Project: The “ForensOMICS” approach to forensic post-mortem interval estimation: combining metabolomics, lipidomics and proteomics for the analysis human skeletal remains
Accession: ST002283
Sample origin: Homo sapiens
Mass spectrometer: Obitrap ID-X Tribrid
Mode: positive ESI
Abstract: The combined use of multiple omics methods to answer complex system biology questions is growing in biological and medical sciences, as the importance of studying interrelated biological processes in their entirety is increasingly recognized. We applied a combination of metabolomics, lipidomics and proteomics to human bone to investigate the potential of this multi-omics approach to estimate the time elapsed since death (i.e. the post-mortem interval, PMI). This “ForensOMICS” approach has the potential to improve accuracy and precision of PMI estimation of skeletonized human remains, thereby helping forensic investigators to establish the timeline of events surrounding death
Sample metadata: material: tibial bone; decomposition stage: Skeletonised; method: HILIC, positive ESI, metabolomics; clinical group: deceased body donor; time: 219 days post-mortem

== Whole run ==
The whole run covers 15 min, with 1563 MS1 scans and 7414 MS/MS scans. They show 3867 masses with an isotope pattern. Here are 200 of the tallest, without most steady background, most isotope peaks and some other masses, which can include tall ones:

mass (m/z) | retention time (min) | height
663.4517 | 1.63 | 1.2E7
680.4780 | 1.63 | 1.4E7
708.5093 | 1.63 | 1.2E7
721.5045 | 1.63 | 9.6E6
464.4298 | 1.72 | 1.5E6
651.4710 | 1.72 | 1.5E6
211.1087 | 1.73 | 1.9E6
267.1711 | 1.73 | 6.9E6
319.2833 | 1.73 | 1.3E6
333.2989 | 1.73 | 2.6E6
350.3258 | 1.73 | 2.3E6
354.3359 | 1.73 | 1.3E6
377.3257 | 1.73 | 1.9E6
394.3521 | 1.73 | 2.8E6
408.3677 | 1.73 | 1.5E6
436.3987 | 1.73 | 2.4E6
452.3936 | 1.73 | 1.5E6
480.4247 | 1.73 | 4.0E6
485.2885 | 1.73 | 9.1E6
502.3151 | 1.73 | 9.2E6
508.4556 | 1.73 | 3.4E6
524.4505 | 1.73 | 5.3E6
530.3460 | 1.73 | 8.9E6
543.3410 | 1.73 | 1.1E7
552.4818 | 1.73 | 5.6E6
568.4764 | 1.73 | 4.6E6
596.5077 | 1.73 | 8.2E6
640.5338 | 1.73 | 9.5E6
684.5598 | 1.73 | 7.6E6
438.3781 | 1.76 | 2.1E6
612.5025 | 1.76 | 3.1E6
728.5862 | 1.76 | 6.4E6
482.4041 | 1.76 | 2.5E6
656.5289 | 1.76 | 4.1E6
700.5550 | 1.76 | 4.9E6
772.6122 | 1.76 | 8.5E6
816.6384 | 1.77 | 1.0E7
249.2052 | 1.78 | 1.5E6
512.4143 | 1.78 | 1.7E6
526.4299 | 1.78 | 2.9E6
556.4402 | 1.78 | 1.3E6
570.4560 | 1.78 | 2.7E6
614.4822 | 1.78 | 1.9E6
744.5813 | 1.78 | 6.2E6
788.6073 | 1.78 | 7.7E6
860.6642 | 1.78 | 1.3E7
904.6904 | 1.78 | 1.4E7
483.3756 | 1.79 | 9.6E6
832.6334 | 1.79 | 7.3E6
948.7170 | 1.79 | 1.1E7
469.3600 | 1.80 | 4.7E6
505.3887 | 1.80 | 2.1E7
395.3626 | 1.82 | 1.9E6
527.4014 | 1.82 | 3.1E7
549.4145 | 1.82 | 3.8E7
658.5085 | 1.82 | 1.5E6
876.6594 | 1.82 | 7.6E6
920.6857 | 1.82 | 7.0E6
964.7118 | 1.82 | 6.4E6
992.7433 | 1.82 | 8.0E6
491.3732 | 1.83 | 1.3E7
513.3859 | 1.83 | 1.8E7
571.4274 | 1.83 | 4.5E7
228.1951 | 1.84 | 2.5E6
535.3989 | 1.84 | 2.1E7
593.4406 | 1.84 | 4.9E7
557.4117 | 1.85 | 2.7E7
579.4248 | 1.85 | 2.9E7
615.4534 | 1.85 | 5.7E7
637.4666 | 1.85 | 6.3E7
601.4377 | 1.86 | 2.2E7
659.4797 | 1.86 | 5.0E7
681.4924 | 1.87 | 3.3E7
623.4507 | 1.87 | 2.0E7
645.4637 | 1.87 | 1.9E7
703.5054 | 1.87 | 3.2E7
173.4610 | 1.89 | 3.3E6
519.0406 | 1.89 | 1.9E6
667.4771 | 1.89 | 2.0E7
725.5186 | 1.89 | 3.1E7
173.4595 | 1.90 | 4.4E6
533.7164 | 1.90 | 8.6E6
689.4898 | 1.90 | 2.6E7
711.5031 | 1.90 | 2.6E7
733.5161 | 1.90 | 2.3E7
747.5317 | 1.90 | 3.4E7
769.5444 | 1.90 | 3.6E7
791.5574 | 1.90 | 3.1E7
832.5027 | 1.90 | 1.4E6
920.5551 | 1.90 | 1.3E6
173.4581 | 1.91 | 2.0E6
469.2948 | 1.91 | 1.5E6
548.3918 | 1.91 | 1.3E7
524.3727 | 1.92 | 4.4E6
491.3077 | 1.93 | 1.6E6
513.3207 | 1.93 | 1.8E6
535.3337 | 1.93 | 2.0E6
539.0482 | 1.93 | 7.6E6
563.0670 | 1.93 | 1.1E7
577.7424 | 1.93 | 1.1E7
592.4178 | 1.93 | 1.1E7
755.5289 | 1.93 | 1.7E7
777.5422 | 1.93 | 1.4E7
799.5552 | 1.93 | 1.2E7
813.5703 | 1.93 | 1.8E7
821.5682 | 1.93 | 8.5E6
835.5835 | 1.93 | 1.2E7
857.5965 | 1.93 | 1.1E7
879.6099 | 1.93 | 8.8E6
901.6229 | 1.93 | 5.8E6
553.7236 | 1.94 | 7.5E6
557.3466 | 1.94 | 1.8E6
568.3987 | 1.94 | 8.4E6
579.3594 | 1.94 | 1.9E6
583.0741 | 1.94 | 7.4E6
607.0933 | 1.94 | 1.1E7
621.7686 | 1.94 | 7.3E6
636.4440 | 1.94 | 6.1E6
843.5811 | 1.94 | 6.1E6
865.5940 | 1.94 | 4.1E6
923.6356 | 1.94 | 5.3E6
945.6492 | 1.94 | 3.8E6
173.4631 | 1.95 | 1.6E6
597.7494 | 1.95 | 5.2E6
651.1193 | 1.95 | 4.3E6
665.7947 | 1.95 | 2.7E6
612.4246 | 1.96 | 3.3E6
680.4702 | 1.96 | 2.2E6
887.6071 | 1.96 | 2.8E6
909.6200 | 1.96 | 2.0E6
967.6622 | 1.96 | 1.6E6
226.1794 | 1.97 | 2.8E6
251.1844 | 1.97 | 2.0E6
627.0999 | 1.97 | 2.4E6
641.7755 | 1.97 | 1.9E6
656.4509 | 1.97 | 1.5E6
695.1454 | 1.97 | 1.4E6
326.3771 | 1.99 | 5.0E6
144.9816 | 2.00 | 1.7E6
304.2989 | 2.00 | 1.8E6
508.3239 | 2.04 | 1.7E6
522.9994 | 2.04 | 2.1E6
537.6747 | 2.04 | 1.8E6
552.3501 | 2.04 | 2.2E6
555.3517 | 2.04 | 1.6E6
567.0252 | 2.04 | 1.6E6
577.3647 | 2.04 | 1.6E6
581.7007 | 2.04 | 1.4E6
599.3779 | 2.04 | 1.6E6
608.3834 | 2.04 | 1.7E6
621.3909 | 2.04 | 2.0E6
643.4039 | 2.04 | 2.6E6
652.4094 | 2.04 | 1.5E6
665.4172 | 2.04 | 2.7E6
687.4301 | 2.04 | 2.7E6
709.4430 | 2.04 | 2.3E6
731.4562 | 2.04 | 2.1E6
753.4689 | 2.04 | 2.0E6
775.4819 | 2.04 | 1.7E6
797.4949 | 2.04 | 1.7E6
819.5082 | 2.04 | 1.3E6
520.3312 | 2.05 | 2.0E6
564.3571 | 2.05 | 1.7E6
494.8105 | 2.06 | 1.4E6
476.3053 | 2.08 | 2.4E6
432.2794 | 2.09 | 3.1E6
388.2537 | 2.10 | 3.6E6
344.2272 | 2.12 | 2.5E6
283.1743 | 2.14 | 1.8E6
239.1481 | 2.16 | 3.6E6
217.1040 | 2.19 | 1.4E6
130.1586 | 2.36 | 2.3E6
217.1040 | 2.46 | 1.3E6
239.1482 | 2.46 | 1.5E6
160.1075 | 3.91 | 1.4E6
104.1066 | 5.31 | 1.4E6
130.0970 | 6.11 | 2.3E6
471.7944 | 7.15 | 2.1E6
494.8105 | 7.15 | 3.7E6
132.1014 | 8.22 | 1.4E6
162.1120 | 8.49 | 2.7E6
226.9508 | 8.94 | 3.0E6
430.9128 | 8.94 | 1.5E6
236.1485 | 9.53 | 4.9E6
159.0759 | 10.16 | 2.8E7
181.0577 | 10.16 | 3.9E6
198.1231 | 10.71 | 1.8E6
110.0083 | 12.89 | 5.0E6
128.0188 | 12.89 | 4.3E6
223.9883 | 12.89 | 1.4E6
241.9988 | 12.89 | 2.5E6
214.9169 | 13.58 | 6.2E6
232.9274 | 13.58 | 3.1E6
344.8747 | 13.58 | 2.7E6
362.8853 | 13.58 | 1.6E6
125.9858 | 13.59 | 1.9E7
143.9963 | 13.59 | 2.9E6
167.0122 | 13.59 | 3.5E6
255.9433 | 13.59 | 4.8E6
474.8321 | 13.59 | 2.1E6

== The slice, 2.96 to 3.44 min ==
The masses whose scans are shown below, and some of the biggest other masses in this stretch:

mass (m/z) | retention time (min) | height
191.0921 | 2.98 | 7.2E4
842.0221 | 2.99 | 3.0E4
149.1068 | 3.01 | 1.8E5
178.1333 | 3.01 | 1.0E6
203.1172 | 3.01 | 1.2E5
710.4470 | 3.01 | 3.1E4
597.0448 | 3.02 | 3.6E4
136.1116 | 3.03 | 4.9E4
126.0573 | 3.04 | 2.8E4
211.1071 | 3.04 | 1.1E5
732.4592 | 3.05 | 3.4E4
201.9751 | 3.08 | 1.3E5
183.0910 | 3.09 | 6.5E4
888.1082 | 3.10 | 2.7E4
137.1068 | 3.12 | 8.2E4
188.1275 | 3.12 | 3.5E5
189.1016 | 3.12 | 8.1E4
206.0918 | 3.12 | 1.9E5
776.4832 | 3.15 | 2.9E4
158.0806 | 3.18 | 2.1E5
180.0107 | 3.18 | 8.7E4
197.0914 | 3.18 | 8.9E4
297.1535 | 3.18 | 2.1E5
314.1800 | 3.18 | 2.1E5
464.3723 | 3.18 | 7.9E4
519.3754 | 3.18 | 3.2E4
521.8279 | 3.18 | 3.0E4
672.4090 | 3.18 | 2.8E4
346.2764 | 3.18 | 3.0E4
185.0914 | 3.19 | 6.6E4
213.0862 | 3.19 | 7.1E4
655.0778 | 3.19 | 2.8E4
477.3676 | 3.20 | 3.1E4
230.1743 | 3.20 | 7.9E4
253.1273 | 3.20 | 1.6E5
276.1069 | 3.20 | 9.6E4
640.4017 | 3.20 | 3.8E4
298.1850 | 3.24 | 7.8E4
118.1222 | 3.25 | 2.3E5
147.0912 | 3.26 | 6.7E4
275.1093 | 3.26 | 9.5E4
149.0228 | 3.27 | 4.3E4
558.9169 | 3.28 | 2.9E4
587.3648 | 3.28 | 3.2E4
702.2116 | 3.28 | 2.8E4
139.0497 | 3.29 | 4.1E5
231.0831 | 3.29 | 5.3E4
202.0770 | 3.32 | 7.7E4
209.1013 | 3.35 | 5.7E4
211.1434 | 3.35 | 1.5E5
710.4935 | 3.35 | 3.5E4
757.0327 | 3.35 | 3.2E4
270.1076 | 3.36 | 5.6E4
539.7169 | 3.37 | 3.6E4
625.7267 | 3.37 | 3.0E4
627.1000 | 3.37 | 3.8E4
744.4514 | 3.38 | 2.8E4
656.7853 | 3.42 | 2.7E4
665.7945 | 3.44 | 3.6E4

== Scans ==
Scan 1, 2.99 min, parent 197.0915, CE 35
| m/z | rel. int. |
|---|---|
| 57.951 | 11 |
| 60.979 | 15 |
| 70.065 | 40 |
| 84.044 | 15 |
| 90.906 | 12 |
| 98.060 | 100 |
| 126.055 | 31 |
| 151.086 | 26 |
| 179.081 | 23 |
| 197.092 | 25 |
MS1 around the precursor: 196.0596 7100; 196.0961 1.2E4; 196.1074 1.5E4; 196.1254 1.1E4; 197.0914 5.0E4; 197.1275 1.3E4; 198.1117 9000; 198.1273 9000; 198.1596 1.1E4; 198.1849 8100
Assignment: Ion formula C9H13N2O3+; adduct and structure open.
Peak assignments:
m/z 70.065 C4H8N+ loss of C5H5NO3
m/z 84.044 C4H6NO+ loss of C5H7NO2
m/z 98.060 C5H8NO+ loss of C4H5NO2
m/z 126.055 C6H8NO2+ loss of C3H5NO
m/z 151.086 C8H11N2O+ loss of CH2O2
m/z 179.081 C9H11N2O2+ loss of H2O
m/z 197.092 precursor

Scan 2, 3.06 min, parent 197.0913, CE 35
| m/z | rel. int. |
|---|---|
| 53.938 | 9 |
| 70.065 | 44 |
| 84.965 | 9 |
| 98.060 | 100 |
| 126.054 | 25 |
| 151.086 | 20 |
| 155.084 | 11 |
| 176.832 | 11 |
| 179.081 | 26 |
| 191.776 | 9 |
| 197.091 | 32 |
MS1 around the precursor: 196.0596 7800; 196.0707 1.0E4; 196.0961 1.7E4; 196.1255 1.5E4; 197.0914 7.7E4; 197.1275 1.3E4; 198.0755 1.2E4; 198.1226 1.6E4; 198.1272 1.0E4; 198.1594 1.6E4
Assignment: Ion formula C9H13N2O3+; adduct and structure open.
Peak assignments:
m/z 70.065 C4H8N+ loss of C5H5NO3
m/z 98.060 C5H8NO+ loss of C4H5NO2
m/z 126.054 C6H8NO2+ loss of C3H5NO
m/z 151.086 C8H11N2O+ loss of CH2O2
m/z 179.081 C9H11N2O2+ loss of H2O
m/z 197.091 precursor

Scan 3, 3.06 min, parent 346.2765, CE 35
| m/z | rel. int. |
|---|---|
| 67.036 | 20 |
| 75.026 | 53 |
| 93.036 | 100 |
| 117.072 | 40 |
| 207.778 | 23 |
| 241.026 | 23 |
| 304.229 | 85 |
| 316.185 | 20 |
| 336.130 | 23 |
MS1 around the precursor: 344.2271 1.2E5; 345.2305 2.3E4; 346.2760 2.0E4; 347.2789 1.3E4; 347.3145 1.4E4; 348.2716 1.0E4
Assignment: Precursor loses C3H6 to 304.229.

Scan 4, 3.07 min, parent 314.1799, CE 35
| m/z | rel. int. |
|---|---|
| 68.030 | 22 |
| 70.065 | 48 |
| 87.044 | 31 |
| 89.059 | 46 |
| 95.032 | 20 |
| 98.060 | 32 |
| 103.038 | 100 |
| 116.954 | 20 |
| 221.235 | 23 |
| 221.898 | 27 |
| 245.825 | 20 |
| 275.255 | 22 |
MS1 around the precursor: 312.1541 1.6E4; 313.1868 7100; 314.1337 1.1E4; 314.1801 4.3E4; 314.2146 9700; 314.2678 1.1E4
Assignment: Ion formula C12H28NO8+; adduct and structure open. Another ion of the same compound would help confirm this.
Peak assignments:
m/z 87.044 C4H7O2+
m/z 89.059 C4H9O2+
m/z 103.038 C4H7O3+

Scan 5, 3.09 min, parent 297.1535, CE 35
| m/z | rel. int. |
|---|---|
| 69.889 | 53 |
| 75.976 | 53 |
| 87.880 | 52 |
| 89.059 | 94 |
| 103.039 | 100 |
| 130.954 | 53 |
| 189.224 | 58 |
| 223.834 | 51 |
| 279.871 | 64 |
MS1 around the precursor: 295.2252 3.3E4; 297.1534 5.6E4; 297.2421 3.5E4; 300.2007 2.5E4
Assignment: Ion formula probably C12H25O8+. Much of the strong signal is not assigned to this ion.

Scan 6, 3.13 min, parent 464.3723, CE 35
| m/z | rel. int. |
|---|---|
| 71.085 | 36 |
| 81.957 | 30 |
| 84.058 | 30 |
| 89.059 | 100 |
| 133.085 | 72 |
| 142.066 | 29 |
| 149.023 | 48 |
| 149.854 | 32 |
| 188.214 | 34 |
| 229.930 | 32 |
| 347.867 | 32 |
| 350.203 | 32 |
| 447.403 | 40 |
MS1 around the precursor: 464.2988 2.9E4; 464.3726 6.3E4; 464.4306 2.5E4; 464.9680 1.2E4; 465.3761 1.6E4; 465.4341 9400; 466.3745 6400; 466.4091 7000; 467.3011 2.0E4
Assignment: Ion formula C28H50NO4+; adduct and structure open. The spectrum may be mixed.

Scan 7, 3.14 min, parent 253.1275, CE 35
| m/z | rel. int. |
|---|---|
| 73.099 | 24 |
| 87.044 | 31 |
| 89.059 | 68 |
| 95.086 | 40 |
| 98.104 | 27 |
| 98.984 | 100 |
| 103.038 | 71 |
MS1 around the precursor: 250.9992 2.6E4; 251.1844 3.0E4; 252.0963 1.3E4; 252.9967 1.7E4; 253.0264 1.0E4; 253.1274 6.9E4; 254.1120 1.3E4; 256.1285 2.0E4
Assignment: Ion C10H21O7+, likely [M+H]+ of C10H20O7; structure open.
Possible structures for C10H20O7 [M+H]+ (probability):
O=C(CO)OCCOCCOCCOCCO (0.15)
other (0.85)
Peak assignments:
m/z 87.044 C4H7O2+ loss of C6H14O5
m/z 89.059 C4H9O2+ loss of C6H12O5
m/z 95.086 C7H11+
m/z 103.038 C4H7O3+ loss of C6H14O4

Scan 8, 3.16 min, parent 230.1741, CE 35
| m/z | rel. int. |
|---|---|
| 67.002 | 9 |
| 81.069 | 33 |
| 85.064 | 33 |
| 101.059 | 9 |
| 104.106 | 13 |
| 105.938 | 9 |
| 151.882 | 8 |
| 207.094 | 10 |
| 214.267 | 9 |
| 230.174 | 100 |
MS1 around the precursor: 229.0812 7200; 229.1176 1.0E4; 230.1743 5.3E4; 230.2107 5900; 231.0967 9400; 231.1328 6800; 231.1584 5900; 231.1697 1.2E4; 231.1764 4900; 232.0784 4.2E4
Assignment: Ion formula probably C12H24NO3+.
Peak assignments:
m/z 81.069 C6H9+ loss of C6H15NO3
m/z 85.064 C5H9O+ loss of C7H15NO2
m/z 101.059 C5H9O2+ loss of C7H15NO
m/z 104.106 C5H14NO+ loss of C7H10O2
m/z 230.174 precursor

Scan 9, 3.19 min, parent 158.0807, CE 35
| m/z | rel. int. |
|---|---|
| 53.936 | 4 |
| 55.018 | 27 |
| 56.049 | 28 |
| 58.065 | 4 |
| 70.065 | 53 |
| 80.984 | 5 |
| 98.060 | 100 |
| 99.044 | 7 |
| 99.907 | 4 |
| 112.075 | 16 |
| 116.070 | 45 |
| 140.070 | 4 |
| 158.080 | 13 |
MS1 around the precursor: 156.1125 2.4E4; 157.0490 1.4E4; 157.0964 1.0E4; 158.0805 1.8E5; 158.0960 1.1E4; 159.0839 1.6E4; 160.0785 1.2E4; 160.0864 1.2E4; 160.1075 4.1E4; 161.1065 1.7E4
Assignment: Ion formula C7H12NO3+; adduct and structure open.
Peak assignments:
m/z 55.018 C3H3O+ loss of C4H9NO2
m/z 56.049 C3H6N+ loss of C4H6O3
m/z 58.065 C3H8N+ loss of C4H4O3
m/z 70.065 C4H8N+ loss of C3H4O3
m/z 98.060 C5H8NO+ loss of C2H4O2
m/z 99.044 C5H7O2+ loss of C2H5NO
m/z 112.075 C6H10NO+ loss of CH2O2
m/z 116.070 C5H10NO2+ loss of C2H2O
m/z 140.070 C7H10NO2+ loss of H2O
m/z 158.080 precursor

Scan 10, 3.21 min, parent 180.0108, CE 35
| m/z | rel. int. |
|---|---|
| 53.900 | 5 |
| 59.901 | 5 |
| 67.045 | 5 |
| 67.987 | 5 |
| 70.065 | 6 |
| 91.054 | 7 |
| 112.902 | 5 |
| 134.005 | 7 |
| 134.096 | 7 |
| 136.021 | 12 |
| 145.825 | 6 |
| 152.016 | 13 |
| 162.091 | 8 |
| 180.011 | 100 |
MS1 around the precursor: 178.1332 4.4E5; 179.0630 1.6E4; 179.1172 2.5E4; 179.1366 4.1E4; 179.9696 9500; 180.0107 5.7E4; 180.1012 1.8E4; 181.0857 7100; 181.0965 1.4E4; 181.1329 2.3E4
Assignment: Ion C8H6NO2S+, likely [M+H]+ of C8H5NO2S; structure open.

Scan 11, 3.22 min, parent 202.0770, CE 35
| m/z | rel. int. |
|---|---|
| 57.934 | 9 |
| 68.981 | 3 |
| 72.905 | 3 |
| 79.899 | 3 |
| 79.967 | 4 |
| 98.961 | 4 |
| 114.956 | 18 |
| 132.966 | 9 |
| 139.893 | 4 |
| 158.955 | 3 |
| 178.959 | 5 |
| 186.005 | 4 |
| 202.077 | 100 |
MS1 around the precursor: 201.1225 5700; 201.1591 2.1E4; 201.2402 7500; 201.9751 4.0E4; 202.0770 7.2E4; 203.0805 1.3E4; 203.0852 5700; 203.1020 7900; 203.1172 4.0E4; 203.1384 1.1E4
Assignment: Reads as inorganic or metal-containing ion.

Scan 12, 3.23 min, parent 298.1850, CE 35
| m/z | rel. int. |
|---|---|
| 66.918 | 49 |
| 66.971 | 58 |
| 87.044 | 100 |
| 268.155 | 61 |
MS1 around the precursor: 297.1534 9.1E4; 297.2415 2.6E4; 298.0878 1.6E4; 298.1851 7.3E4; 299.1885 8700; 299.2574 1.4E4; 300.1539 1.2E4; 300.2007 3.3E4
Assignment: Ion formula C12H28NO7+; adduct and structure open. This scan alone may not settle the call. Much of the strong signal is not assigned to this ion.

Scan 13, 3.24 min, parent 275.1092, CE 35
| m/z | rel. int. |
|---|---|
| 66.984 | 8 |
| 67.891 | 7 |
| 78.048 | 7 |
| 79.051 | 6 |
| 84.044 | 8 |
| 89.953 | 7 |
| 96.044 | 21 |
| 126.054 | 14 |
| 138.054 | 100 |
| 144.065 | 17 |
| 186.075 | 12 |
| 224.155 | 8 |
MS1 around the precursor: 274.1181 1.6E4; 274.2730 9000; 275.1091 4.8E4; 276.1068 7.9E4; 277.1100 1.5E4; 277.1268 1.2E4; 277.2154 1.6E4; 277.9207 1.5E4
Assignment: Ion formula probably C10H20NaO7+. This scan alone may not settle the call. Much of the strong signal is not assigned to this ion.

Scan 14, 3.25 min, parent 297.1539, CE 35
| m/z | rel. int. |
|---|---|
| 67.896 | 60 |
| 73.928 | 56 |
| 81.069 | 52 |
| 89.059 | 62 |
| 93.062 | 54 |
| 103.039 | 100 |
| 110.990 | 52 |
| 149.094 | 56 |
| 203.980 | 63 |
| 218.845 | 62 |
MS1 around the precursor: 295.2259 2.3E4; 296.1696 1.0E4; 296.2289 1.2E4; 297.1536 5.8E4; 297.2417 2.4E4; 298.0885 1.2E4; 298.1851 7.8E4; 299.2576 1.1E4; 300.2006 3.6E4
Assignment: Ion formula C12H25O8+; adduct and structure open. This scan alone may not settle the call. Much of the strong signal is not assigned to this ion.

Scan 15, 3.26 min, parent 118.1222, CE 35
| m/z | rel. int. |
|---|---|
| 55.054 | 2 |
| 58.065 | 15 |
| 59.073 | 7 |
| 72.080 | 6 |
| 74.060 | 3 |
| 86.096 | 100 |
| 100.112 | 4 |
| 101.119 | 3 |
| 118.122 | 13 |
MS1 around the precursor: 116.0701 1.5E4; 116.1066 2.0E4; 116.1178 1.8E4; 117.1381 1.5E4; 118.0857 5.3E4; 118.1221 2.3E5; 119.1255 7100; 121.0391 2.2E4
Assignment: Ion formula C6H16NO+; adduct and structure open.
Peak assignments:
m/z 58.065 C3H8N+ loss of C3H8O
m/z 72.080 C4H10N+ loss of C2H6O
m/z 86.096 C5H12N+ loss of CH4O
m/z 118.122 precursor

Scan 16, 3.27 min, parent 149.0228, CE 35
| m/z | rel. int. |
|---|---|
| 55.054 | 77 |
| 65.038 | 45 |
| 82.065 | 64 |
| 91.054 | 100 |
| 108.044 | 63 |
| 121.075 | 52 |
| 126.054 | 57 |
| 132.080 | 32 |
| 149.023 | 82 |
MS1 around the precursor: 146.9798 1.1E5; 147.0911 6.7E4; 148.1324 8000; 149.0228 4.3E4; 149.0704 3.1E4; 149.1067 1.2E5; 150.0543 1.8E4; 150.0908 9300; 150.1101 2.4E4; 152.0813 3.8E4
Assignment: Ion formula C8H5O3+; adduct and structure open. This scan alone may not settle the call. The spectrum may be mixed.

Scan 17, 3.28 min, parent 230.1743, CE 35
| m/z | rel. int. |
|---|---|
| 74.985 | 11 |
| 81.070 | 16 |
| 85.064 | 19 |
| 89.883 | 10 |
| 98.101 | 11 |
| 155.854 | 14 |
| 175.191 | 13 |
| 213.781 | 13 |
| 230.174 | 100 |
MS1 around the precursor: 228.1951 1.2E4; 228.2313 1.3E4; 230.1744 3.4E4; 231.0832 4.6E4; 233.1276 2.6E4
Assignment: Ion formula probably C12H24NO3+.

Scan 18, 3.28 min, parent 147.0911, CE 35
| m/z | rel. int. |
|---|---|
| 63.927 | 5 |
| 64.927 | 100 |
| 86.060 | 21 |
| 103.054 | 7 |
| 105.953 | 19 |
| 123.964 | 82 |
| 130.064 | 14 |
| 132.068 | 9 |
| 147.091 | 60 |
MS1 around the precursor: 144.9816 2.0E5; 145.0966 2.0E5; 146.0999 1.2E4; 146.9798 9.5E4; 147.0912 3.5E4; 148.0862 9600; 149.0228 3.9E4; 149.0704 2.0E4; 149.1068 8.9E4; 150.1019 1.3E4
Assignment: Reads as inorganic or metal-containing ion. The spectrum may be mixed.

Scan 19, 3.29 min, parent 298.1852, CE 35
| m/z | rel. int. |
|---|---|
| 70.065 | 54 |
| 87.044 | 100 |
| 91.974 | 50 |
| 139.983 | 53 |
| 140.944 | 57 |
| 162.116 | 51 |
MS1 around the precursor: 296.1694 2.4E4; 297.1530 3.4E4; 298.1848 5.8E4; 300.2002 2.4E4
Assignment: Ion formula C12H28NO7+; adduct and structure open. This scan alone may not settle the call.
Peak assignments:
m/z 87.044 C4H7O2+

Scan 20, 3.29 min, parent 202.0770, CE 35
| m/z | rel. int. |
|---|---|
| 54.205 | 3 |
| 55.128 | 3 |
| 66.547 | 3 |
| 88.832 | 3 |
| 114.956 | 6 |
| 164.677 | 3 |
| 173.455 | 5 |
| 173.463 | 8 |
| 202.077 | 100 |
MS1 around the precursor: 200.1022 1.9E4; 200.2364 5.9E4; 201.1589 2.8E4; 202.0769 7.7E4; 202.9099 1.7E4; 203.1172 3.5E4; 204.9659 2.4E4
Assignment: Reads as inorganic or metal-containing ion. This scan alone may not settle the call.

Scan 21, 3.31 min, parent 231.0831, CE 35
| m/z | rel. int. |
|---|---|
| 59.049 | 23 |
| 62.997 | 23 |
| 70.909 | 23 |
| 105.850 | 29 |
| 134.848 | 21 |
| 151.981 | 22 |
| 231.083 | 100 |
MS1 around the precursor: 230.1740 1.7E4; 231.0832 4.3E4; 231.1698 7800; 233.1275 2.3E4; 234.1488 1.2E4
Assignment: Ion formula C8H16NaO6+; adduct and structure open. Another ion of the same compound would help confirm this.

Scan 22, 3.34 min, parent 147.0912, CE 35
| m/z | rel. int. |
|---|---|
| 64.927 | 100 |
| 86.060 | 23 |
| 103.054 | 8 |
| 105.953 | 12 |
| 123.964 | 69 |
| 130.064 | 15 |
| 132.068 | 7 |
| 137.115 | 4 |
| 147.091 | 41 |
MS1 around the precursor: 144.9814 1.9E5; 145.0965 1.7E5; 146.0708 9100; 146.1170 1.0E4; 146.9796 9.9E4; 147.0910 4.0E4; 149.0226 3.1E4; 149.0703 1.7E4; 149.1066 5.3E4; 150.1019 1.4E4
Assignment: Ion formula probably C9H11N2+. Much of the strong signal is not assigned to this ion. The spectrum may be mixed.

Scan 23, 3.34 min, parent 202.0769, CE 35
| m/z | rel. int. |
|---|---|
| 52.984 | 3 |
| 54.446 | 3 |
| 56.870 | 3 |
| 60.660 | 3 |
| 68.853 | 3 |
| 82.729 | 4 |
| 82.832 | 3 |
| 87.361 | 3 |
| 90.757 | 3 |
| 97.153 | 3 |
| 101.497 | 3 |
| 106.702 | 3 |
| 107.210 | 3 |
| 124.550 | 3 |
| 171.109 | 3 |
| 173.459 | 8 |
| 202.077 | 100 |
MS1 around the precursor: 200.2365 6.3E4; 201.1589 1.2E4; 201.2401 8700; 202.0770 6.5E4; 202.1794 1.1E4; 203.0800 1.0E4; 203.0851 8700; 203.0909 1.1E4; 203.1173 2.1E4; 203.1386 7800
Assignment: Reads as inorganic or metal-containing ion. This scan alone may not settle the call.

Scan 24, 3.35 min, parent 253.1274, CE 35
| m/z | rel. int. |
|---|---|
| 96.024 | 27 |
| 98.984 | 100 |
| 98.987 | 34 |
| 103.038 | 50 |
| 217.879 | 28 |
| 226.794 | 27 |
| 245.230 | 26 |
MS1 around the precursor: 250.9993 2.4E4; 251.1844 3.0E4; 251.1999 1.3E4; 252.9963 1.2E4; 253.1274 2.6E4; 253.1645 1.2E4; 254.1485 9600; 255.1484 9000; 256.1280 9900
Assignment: Ion formula C10H21O7+; adduct and structure open. This scan alone may not settle the call. Much of the strong signal is not assigned to this ion.

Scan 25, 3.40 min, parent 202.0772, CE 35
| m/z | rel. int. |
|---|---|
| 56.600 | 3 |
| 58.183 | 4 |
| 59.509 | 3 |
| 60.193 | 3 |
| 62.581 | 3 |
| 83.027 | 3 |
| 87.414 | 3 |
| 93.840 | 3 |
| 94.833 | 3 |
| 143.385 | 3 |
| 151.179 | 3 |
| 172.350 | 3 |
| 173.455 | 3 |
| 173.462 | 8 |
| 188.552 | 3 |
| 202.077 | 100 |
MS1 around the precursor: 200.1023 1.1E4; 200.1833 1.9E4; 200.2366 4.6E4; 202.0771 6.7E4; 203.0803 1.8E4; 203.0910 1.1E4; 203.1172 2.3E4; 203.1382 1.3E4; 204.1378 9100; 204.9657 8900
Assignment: Reads as inorganic or metal-containing ion. This scan alone may not settle the call.

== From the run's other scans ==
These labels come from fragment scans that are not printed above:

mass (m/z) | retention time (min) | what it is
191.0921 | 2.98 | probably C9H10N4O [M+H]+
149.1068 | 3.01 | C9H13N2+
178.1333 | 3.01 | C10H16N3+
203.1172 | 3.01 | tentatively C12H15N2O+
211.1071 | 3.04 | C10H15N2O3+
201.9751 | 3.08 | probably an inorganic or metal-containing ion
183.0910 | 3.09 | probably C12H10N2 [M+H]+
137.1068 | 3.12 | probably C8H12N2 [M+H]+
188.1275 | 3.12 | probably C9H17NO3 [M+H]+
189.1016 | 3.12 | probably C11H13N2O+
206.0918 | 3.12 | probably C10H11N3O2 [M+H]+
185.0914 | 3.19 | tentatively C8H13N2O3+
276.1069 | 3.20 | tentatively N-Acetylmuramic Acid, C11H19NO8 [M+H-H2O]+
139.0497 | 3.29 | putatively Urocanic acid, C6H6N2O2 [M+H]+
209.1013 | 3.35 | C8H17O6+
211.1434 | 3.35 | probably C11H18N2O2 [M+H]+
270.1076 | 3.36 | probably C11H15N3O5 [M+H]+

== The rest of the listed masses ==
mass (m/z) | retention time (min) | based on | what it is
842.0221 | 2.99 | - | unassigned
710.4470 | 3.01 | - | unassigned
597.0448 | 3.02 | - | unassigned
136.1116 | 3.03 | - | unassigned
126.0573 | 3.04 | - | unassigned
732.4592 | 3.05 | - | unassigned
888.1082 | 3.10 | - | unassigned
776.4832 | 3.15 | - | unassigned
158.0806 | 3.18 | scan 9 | C7H12NO3+
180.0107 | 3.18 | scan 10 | probably C8H5NO2S [M+H]+
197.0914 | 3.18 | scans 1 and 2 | C9H13N2O3+
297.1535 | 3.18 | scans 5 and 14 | tentatively C12H25O8+ (the spectrum may be mixed)
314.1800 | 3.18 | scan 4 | probably C12H28NO8+
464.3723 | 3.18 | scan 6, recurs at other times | probably C28H50NO4+ (the spectrum may be mixed) (perhaps background, or a peak's tail)
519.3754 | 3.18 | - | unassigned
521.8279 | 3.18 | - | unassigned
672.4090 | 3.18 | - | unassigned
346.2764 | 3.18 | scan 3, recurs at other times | unassigned (perhaps background, or a peak's tail)
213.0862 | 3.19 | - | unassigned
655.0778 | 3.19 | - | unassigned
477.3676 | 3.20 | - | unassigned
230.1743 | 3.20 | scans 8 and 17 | tentatively C12H24NO3+
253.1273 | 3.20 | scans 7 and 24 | probably C10H20O7 [M+H]+
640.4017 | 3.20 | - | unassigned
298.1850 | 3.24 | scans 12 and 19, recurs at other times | probably C12H28NO7+ (the spectrum may be mixed) (perhaps background, or a peak's tail)
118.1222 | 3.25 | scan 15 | C6H16NO+
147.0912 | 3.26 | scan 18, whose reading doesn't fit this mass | unassigned
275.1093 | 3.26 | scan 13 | tentatively C10H20NaO7+ (the spectrum may be mixed)
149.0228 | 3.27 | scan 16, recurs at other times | probably C8H5O3+ (the spectrum may be mixed) (perhaps background, or a peak's tail)
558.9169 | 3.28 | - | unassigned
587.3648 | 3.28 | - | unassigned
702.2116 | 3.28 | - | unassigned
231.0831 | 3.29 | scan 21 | probably C8H16NaO6+
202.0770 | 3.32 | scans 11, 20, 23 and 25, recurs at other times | probably an inorganic or metal-containing ion (perhaps background, or a peak's tail)
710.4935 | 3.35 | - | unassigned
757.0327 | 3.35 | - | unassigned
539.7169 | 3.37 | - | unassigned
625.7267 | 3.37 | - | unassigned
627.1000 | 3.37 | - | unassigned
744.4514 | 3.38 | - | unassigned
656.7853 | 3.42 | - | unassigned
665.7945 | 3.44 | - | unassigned